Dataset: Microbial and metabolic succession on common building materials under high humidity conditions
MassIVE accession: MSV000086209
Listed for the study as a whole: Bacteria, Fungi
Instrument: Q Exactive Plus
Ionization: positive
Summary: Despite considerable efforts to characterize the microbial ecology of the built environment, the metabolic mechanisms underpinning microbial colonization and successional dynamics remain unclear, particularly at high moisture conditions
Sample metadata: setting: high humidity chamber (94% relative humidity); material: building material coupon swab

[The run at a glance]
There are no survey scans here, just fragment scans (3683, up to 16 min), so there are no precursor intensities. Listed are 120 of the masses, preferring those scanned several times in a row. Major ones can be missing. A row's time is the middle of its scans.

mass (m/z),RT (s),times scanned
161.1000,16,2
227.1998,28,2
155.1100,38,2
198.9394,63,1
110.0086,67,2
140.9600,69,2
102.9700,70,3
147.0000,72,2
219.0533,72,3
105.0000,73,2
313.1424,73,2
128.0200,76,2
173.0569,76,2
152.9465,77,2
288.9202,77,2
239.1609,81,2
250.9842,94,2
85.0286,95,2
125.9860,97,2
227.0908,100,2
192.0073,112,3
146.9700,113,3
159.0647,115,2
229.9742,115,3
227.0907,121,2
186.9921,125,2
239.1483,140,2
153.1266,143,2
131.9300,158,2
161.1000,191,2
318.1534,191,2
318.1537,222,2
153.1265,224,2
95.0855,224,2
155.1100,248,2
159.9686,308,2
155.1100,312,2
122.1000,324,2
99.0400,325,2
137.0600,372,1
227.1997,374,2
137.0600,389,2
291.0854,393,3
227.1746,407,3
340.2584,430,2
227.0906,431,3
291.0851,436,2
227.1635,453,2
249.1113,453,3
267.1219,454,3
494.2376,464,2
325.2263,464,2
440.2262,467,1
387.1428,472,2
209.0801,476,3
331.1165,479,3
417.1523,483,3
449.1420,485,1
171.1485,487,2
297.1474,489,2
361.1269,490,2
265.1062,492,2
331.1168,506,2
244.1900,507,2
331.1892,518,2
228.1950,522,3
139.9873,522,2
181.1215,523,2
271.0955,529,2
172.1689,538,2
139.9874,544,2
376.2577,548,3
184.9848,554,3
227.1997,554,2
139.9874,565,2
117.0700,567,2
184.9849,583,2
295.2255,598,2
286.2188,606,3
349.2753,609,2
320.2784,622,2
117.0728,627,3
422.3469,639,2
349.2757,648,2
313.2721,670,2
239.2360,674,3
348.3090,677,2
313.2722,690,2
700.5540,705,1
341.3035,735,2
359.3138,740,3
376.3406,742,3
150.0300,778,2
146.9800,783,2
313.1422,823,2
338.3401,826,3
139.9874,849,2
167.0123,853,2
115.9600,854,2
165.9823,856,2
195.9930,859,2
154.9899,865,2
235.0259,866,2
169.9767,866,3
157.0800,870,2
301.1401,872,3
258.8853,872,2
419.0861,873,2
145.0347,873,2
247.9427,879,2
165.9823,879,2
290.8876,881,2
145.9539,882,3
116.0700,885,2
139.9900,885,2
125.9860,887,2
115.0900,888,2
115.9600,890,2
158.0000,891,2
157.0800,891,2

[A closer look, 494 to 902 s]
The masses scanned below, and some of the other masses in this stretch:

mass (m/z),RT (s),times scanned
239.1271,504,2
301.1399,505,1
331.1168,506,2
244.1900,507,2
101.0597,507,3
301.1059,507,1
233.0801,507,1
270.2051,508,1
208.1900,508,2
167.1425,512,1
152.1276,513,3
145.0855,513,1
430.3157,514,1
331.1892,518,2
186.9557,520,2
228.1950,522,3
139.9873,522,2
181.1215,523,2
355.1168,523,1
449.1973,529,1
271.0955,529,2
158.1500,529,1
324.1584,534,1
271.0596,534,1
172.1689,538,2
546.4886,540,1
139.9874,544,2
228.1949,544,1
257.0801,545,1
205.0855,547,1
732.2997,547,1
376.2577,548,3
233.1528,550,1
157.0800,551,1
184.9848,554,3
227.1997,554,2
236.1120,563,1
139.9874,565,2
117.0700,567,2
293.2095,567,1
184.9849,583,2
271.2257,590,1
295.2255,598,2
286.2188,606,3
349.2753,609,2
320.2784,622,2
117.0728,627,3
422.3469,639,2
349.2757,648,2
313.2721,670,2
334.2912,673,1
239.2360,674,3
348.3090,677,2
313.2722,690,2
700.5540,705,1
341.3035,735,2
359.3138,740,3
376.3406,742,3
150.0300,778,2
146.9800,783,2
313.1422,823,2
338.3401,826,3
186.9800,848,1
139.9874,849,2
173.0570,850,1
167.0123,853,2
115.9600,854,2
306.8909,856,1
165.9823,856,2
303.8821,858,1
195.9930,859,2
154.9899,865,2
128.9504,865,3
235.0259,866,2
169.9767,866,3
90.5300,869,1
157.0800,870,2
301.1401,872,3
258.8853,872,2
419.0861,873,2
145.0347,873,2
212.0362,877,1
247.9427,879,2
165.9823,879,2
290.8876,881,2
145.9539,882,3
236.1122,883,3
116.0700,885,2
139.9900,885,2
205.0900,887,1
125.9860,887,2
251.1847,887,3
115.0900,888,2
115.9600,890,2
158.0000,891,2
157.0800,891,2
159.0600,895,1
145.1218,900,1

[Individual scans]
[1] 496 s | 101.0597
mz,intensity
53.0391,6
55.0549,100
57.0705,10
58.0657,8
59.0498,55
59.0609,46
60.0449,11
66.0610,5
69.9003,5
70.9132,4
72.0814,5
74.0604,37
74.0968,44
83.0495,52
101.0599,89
Composition C5H9O2+; not identified further. Class: Lactones. Possibly formed in the source.
Peaks:
  53.0391 C4H5+ loss of CH4O2
  55.0549 C4H7+ loss of CH2O2
  57.0705 C4H9+ loss of CO2
  59.0498 C3H7O+ loss of C2H2O
  83.0495 C5H7O+ loss of H2O
  101.0599 C5H9O2+ precursor

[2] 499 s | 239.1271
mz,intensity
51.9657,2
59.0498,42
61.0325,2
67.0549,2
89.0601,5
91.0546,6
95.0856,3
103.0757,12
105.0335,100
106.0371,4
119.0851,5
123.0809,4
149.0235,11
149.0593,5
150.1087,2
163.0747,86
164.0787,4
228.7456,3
C13H19O4+; most likely C13H18O4 as [M+H]+. No structure assigned.
Ranked candidates for C13H18O4 [M+H]+:
  2-[2-(2-methoxyethoxy)ethoxy]-1-phenylethanone, COCCOCCOCC(=O)c1ccccc1: 0.14
  1-(2-hydroxypropoxy)propan-2-yl benzoate, CC(O)COCC(C)OC(=O)c1ccccc1: 0.09
  other: 0.77
Peaks:
  59.0498 C3H7O+
  89.0601 C4H9O2+
  91.0546 C7H7+
  103.0757 C5H11O2+
  105.0335 C7H5O+
  119.0851 C9H11+
  149.0593 C9H9O2+ loss of C4H10O2
  163.0747 C10H11O2+ loss of C3H8O2

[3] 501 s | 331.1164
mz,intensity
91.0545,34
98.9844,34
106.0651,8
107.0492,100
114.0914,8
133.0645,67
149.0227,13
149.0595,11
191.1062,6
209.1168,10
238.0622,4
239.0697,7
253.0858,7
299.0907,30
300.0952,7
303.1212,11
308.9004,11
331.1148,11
C18H19O6+; most likely C18H18O6 as [M+H]+. No structure assigned.
Peaks:
  91.0545 C7H7+
  107.0492 C7H7O+
  133.0645 C9H9O+
  149.0227 C8H5O3+
  149.0595 C9H9O2+
  191.1062 C12H15O2+
  239.0697 C15H11O3+ loss of C3H8O3
  253.0858 C16H13O3+ loss of C2H6O3
  299.0907 C17H15O5+ loss of CH4O
  303.1212 C17H19O5+ loss of CO
  331.1148 C18H19O6+ precursor

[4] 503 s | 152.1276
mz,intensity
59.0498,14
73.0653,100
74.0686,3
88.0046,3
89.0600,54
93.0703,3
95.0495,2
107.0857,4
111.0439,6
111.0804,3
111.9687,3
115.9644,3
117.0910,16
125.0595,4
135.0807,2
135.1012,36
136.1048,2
C6H18NO3+; most likely C6H14O3 as [M+NH4]+. No structure assigned. Class: Organooxygen compounds.
Ranked candidates for C6H14O3 [M+NH4]+:
  2-(2-Ethoxyethoxy)ethanol, CCOCCOCCO: 0.50
  other: 0.50
Peaks:
  59.0498 C3H7O+
  73.0653 C4H9O+
  89.0600 C4H9O2+
  117.0910 C6H13O2+ loss of H2O + NH3
  135.1012 C6H15O3+ loss of NH3

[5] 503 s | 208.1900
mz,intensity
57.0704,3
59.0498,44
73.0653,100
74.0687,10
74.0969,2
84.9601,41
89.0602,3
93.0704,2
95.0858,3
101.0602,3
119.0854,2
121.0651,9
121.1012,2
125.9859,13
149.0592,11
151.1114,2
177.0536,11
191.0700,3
C10H26NO3+; most likely C10H22O3 as [M+NH4]+. No structure assigned. Class: Organooxygen compounds.
Peaks:
  59.0498 C3H7O+
  73.0653 C4H9O+

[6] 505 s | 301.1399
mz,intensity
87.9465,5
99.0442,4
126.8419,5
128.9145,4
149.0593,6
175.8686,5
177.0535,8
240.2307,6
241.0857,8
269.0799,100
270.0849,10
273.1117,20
Reads as metal adduct ion.

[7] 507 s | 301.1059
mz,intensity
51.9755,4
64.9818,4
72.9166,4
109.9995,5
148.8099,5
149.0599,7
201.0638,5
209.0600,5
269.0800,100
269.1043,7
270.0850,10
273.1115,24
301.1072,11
C17H17O5+; most likely C17H16O5 as [M+H]+. No structure assigned.
Peaks:
  149.0599 C9H9O2+
  209.0600 C14H9O2+ loss of C3H8O3
  269.0800 C16H13O4+ loss of CH4O
  273.1115 C16H17O4+ loss of CO
  301.1072 C17H17O5+ precursor

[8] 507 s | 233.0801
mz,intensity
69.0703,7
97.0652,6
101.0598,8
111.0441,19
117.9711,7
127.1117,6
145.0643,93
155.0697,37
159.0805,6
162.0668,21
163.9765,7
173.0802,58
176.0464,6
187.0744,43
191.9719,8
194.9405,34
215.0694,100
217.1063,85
C13H13O4+; most likely C13H12O4 as [M+H]+. No structure assigned.
Peaks:
  69.0703 C5H9+
  97.0652 C6H9O+
  101.0598 C5H9O2+
  111.0441 C6H7O2+
  145.0643 C10H9O+ loss of C3H4O3
  159.0805 C11H11O+ loss of C2H2O3
  162.0668 C10H10O2+•
  187.0744 C12H11O2+ loss of CH2O2
  215.0694 C13H11O3+ loss of H2O

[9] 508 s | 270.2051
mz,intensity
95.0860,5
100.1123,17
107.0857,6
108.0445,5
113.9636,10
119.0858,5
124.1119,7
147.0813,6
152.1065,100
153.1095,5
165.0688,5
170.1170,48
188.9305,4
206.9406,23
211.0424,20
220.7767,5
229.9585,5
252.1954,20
C15H28NO3+; most likely C15H27NO3 as [M+H]+. No structure assigned.
Peaks:
  95.0860 C7H11+
  100.1123 C6H14N+
  107.0857 C8H11+
  108.0445 C6H6NO+
  119.0858 C9H11+
  124.1119 C8H14N+
  147.0813 C10H11O+
  152.1065 C9H14NO+
  170.1170 C9H16NO2+
  252.1954 C15H26NO2+ loss of H2O

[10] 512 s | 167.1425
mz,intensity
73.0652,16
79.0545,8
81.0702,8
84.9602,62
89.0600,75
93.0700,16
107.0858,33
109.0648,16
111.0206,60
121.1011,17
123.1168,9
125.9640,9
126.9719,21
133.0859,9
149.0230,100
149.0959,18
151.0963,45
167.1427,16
Composition C11H19O+; not identified further. This ion alone may not settle the call. Some main peaks are unassigned, so the spectrum may be mixed.

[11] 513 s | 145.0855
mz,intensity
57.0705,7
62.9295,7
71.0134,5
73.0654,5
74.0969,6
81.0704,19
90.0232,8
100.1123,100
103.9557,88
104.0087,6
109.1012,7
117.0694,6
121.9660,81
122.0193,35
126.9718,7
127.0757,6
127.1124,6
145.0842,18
C7H13O3+; most likely C7H12O3 as [M+H]+. No structure assigned. Some main peaks are unassigned, so the spectrum may be mixed.

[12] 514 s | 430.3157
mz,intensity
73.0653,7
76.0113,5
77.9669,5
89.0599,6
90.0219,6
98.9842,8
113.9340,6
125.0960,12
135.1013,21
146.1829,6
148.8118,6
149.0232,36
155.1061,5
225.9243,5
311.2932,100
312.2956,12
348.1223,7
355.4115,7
Low-mass fragments fit 135.1013 C6H15O3+, 89.0599 C4H9O2+, 73.0653 C4H9O+. Formula: undetermined. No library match.

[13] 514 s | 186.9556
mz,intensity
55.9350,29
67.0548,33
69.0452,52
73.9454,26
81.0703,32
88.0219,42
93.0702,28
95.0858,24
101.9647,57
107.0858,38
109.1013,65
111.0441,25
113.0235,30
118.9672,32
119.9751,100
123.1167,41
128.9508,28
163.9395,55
Reads as inorganic or metal-containing ion.

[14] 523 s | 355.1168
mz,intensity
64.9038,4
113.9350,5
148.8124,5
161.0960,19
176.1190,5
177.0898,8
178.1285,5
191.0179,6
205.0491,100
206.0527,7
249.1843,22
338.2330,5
C20H19O6+; most likely C20H18O6 as [M+H]+. No structure assigned.
Peaks:
  161.0960 C11H13O+
  177.0898 C11H13O2+
  205.0491 C11H9O4+

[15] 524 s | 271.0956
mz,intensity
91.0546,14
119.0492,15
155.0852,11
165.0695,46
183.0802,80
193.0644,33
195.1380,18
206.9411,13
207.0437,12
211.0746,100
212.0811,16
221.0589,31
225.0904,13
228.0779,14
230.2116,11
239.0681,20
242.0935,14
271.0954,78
Tentatively COc1cc(C=Cc2ccc(O)c(C=O)c2)ccc1O or a related isomer (C16H14O4, [M+H]+). Class: Stilbenes.
Ranked candidates for C16H14O4 [M+H]+:
  COc1cc(C=Cc2ccc(O)c(C=O)c2)ccc1O: 0.12
  COc1cc(C=Cc2ccc(O)cc2)cc(C=O)c1O (in silico): 0.05
  other: 0.83
Peaks:
  91.0546 C7H7+
  119.0492 C8H7O+
  155.0852 C12H11+
  165.0695 C13H9+
  183.0802 C13H11O+ loss of C3H4O3
  193.0644 C14H9O+ loss of C2H6O3
  211.0746 C14H11O2+ loss of C2H4O2
  221.0589 C15H9O2+
  225.0904 C15H13O2+ loss of CH2O2
  228.0779 C14H12O3+•
  242.0935 C15H14O3+•
  271.0954 C16H15O4+ precursor

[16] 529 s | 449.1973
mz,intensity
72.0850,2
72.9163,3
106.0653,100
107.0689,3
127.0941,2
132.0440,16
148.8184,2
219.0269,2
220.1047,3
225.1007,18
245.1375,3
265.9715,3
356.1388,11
Ion formula probably C28H25N4O2+.
Ranked candidates for C28H24N4O2 [M+H]+:
  Nc1ccc(Cc2ccc(NC(=O)Nc3ccc(Cc4ccc(N=C=O)cc4)cc3)cc2)cc1: 0.12
  O=C1Nc2ccc(cc2)Cc2ccc(cc2)NC(=O)Nc2ccc(cc2)Cc2ccc(cc2)N1 (in silico): 0.04
  other: 0.84
Peaks:
  106.0653 C7H8N+
  132.0440 C8H6NO+
  225.1007 C14H13N2O+
  356.1388 C22H18N3O2+ loss of C6H7N

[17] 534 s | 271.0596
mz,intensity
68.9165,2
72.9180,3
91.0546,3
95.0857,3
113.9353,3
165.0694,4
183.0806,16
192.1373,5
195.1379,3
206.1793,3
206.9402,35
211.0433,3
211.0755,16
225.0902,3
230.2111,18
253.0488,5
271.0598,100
Ion formula probably C15H11O5+.

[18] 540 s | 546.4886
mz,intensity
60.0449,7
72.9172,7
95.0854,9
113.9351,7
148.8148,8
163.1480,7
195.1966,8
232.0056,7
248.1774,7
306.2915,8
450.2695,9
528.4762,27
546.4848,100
Ion formula probably C35H64NO3+. A better scan would help confirm this.
Ranked candidates for C35H63NO3 [M+H]+:
  CCCCCCCCCCCCCCCC(=O)NC(CO)(CO)CCc1ccc(CCCCCCCC)cc1: 0.05
  other: 0.95
Peaks:
  60.0449 C2H6NO+
  95.0854 C7H11+
  163.1480 C12H19+
  248.1774 C16H24O2+•
  528.4762 C35H62NO2+ loss of H2O
  546.4848 C35H64NO3+ precursor

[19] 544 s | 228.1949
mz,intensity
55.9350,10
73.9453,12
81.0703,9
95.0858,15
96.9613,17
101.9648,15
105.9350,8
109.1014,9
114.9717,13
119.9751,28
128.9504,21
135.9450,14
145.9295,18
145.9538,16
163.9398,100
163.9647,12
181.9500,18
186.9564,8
Reads as inorganic or metal-containing ion.

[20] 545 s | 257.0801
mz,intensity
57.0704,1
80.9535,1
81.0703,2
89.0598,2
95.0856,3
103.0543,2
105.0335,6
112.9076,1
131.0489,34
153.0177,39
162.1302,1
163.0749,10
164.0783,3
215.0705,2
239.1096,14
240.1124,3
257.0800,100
Likely Pinocembrin, O=C1CC(c2ccccc2)Oc2cc(O)cc(O)c21 (C15H12O4, [M+H]+). Class: Flavonoids.
Ranked candidates for C15H12O4 [M+H]+:
  Pinocembrin, O=C1CC(c2ccccc2)Oc2cc(O)cc(O)c21: 0.78
  Pinocembrin chalcone, O=C(C=Cc1ccccc1)c1c(O)cc(O)cc1O: 0.06
  other: 0.16
Peaks:
  105.0335 C7H5O+ benzoyl
  131.0489 C9H7O+
  153.0177 C7H5O4+
  215.0705 C13H11O3+ loss of C2H2O
  257.0800 C15H13O4+ precursor

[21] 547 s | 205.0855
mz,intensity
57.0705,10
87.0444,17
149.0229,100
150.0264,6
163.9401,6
Tentatively Monobutyl phthalate, CCCCOC(=O)c1ccccc1C(=O)O (C12H14O4, [M+H-H2O]+).
Ranked candidates for C12H14O4 [M+H-H2O]+:
  Monobutyl phthalate, CCCCOC(=O)c1ccccc1C(=O)O: 0.66
  other: 0.34
Peaks:
  57.0705 C4H9+
  87.0444 C4H7O2+
  149.0229 C8H5O3+ loss of C4H8

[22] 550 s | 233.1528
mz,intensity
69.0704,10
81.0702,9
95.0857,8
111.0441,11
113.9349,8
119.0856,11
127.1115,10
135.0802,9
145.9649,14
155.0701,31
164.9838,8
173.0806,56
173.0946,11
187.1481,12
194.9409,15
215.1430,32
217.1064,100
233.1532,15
Composition C15H21O2+; not identified further. Some main peaks are unassigned, so the spectrum may be mixed.

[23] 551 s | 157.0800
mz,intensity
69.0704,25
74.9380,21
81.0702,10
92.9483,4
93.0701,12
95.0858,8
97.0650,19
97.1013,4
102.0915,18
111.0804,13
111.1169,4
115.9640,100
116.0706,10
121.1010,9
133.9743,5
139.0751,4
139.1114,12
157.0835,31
Low-mass fragments fit 95.0858 C7H11+, 93.0701 C7H9+, 81.0702 C6H9+, 69.0704 C5H9+. Formula: undetermined. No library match.

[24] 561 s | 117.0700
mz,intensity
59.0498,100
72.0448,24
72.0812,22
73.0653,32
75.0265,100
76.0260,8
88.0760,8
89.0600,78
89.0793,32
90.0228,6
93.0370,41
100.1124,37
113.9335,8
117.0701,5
Ion formula probably C9H9+. Possibly formed in the source. Some main peaks are unassigned, so the spectrum may be mixed.

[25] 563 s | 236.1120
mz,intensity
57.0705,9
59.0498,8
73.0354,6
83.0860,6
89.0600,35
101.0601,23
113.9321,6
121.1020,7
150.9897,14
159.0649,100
Likely triacetin, CC(=O)OCC(COC(C)=O)OC(C)=O (C9H14O6, [M+NH4]+). Class: Carboxylic acids and derivatives.
Ranked candidates for C9H14O6 [M+NH4]+:
  triacetin, CC(=O)OCC(COC(C)=O)OC(C)=O: 0.71
  1,1-diacetyloxypropan-2-yl acetate, CC(=O)OC(C)C(OC(C)=O)OC(C)=O: 0.06
  other: 0.23
Peaks:
  57.0705 C4H9+
  59.0498 C3H7O+
  83.0860 C6H11+
  89.0600 C4H9O2+
  101.0601 C5H9O2+
  159.0649 C7H11O4+ loss of C2H7NO2

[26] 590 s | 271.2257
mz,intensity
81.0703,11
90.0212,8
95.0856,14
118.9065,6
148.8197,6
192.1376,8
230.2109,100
Composition C16H31O3+; not identified further. A better scan would help confirm this. Some main peaks are unassigned, so the spectrum may be mixed.

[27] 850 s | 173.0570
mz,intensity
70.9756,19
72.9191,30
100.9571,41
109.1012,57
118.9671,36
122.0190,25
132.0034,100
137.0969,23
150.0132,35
Ion formula probably C6H14KO3+. This ion alone may not settle the call.

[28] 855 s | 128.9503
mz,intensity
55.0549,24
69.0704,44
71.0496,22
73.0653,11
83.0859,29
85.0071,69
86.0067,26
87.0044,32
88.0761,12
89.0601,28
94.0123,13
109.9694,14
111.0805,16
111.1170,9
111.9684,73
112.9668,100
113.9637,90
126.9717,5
Formula: undetermined. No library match.

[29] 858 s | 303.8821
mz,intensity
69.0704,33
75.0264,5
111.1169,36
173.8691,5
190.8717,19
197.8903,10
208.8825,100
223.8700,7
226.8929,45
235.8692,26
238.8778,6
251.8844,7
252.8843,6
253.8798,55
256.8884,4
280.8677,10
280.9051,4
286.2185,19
Reads as inorganic or metal-containing ion.

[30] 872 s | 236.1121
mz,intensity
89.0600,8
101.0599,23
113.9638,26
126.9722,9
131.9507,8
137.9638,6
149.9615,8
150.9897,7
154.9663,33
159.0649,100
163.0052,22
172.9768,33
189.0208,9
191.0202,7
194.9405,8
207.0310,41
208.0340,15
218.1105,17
C9H18NO6+; most likely C9H14O6 as [M+NH4]+. No structure assigned. Some main peaks are unassigned, so the spectrum may be mixed.

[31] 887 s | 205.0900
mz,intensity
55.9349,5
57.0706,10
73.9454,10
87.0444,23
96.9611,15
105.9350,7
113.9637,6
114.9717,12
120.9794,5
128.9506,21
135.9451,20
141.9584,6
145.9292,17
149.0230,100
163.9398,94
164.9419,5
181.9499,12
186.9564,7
Low-mass fragments fit 87.0444 C4H7O2+, 57.0706 C4H9+. Formula: undetermined. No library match.

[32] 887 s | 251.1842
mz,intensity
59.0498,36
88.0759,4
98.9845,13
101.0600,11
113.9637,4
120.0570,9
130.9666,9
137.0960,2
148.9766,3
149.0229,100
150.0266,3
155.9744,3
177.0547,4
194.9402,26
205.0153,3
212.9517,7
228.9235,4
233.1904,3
Low-mass fragments fit 59.0498 C3H7O+. Formula: undetermined. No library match.

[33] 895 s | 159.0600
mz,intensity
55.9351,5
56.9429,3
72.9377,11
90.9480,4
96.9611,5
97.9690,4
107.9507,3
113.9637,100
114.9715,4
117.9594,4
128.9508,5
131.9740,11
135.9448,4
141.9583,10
Reads as inorganic or metal-containing ion.

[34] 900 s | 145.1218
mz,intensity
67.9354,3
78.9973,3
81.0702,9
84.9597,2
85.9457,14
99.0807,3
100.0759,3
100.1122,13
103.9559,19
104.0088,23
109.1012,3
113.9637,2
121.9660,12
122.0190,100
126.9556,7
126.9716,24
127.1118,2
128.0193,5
C8H17O2+; most likely C8H16O2 as [M+H]+. No structure assigned. Some main peaks are unassigned, so the spectrum may be mixed.

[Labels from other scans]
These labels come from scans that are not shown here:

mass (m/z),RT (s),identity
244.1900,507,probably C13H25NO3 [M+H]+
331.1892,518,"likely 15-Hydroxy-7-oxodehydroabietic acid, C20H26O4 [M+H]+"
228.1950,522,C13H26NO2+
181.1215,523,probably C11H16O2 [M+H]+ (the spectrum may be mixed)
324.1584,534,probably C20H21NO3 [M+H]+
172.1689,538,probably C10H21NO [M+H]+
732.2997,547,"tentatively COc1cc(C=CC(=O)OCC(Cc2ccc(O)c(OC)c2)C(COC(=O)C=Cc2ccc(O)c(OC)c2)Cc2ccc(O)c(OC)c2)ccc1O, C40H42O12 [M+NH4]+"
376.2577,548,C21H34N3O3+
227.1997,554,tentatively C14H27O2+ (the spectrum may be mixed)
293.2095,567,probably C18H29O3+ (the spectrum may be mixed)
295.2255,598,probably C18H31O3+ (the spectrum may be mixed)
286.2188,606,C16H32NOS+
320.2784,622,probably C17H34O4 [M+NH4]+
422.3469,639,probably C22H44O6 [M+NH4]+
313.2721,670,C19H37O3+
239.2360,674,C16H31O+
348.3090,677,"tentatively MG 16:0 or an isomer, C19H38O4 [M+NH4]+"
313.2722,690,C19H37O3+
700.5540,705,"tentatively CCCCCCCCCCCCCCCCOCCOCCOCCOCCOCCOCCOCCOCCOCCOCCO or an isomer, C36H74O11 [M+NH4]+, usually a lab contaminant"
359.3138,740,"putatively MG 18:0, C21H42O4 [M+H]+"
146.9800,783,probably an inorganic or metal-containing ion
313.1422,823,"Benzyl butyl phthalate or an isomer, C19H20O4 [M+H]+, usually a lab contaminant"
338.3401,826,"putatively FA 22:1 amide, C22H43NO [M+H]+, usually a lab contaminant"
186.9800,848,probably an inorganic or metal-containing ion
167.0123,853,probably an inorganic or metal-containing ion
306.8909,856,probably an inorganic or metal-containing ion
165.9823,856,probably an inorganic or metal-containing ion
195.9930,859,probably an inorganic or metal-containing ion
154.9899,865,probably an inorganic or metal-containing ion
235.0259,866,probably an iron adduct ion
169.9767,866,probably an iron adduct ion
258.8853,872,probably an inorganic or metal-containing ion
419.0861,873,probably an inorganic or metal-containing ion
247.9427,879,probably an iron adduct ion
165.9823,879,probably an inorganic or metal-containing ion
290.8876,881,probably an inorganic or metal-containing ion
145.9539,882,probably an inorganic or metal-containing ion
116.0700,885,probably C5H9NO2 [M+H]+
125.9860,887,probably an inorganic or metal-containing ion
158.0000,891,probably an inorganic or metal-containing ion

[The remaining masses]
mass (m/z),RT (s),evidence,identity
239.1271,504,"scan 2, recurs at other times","probably C13H18O4 [M+H]+ (perhaps background, or a peak's tail)"
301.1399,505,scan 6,probably a metal adduct ion
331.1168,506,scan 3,probably C18H18O6 [M+H]+
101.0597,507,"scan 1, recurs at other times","C5H9O2+ (perhaps background, or a peak's tail)"
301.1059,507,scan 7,probably C17H16O5 [M+H]+
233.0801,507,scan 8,probably C13H12O4 [M+H]+
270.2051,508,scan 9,probably C15H27NO3 [M+H]+
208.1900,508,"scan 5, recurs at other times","probably C10H22O3 [M+NH4]+ (perhaps background, or a peak's tail)"
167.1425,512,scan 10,probably C11H19O+ (the spectrum may be mixed)
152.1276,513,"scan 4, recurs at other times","probably C6H14O3 [M+NH4]+ (perhaps background, or a peak's tail)"
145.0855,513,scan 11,probably C7H12O3 [M+H]+ (the spectrum may be mixed)
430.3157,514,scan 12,not assigned
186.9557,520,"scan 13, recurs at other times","probably an inorganic or metal-containing ion (perhaps background, or a peak's tail)"
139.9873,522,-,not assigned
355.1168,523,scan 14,probably C20H18O6 [M+H]+
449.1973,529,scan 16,tentatively C28H25N4O2+
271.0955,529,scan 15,"tentatively COc1cc(C=Cc2ccc(O)c(C=O)c2)ccc1O or an isomer, C16H14O4 [M+H]+"
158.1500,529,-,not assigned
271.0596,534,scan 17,tentatively C15H11O5+
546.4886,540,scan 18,tentatively C35H64NO3+
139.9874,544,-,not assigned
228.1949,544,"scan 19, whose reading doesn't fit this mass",not assigned
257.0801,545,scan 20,"likely Pinocembrin, C15H12O4 [M+H]+"
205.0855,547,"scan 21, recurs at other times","tentatively Monobutyl phthalate, C12H14O4 [M+H-H2O]+, usually a lab contaminant (perhaps background, or a peak's tail)"
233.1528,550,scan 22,probably C15H21O2+ (the spectrum may be mixed)
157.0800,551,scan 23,not assigned
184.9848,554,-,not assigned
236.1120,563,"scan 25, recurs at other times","likely triacetin, C9H14O6 [M+NH4]+ (perhaps background, or a peak's tail)"
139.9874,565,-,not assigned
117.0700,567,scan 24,tentatively C9H9+ (the spectrum may be mixed)
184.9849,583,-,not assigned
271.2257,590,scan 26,probably C16H31O3+ (the spectrum may be mixed)
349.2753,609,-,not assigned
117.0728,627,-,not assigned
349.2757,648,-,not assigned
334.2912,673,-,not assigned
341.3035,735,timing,probably [M+H-H2O]+ of the molecule that gives 359.3138 (putatively MG 18:0)
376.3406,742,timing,probably [M+NH4]+ of the molecule that gives 359.3138 (putatively MG 18:0)
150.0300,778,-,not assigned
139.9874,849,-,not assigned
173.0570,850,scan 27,tentatively C6H14KO3+
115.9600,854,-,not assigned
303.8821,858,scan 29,probably an inorganic or metal-containing ion
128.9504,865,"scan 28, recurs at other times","not assigned (perhaps background, or a peak's tail)"
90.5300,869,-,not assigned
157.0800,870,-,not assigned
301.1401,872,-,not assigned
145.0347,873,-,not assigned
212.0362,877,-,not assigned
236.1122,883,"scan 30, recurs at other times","probably C9H14O6 [M+NH4]+ (the spectrum may be mixed) (perhaps background, or a peak's tail)"
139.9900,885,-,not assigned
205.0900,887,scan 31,not assigned
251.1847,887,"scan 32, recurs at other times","not assigned (perhaps background, or a peak's tail)"
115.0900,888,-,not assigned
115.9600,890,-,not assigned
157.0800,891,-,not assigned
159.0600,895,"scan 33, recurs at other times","probably an inorganic or metal-containing ion (perhaps background, or a peak's tail)"
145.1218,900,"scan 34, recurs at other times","probably C8H16O2 [M+H]+ (the spectrum may be mixed) (perhaps background, or a peak's tail)"

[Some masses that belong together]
- At 740 s, 3 masses probably come from one molecule, putatively MG 18:0 (C21H42O4): 359.3138 [M+H]+, 376.3406 [M+NH4]+ and 341.3035 [M+H-H2O]+.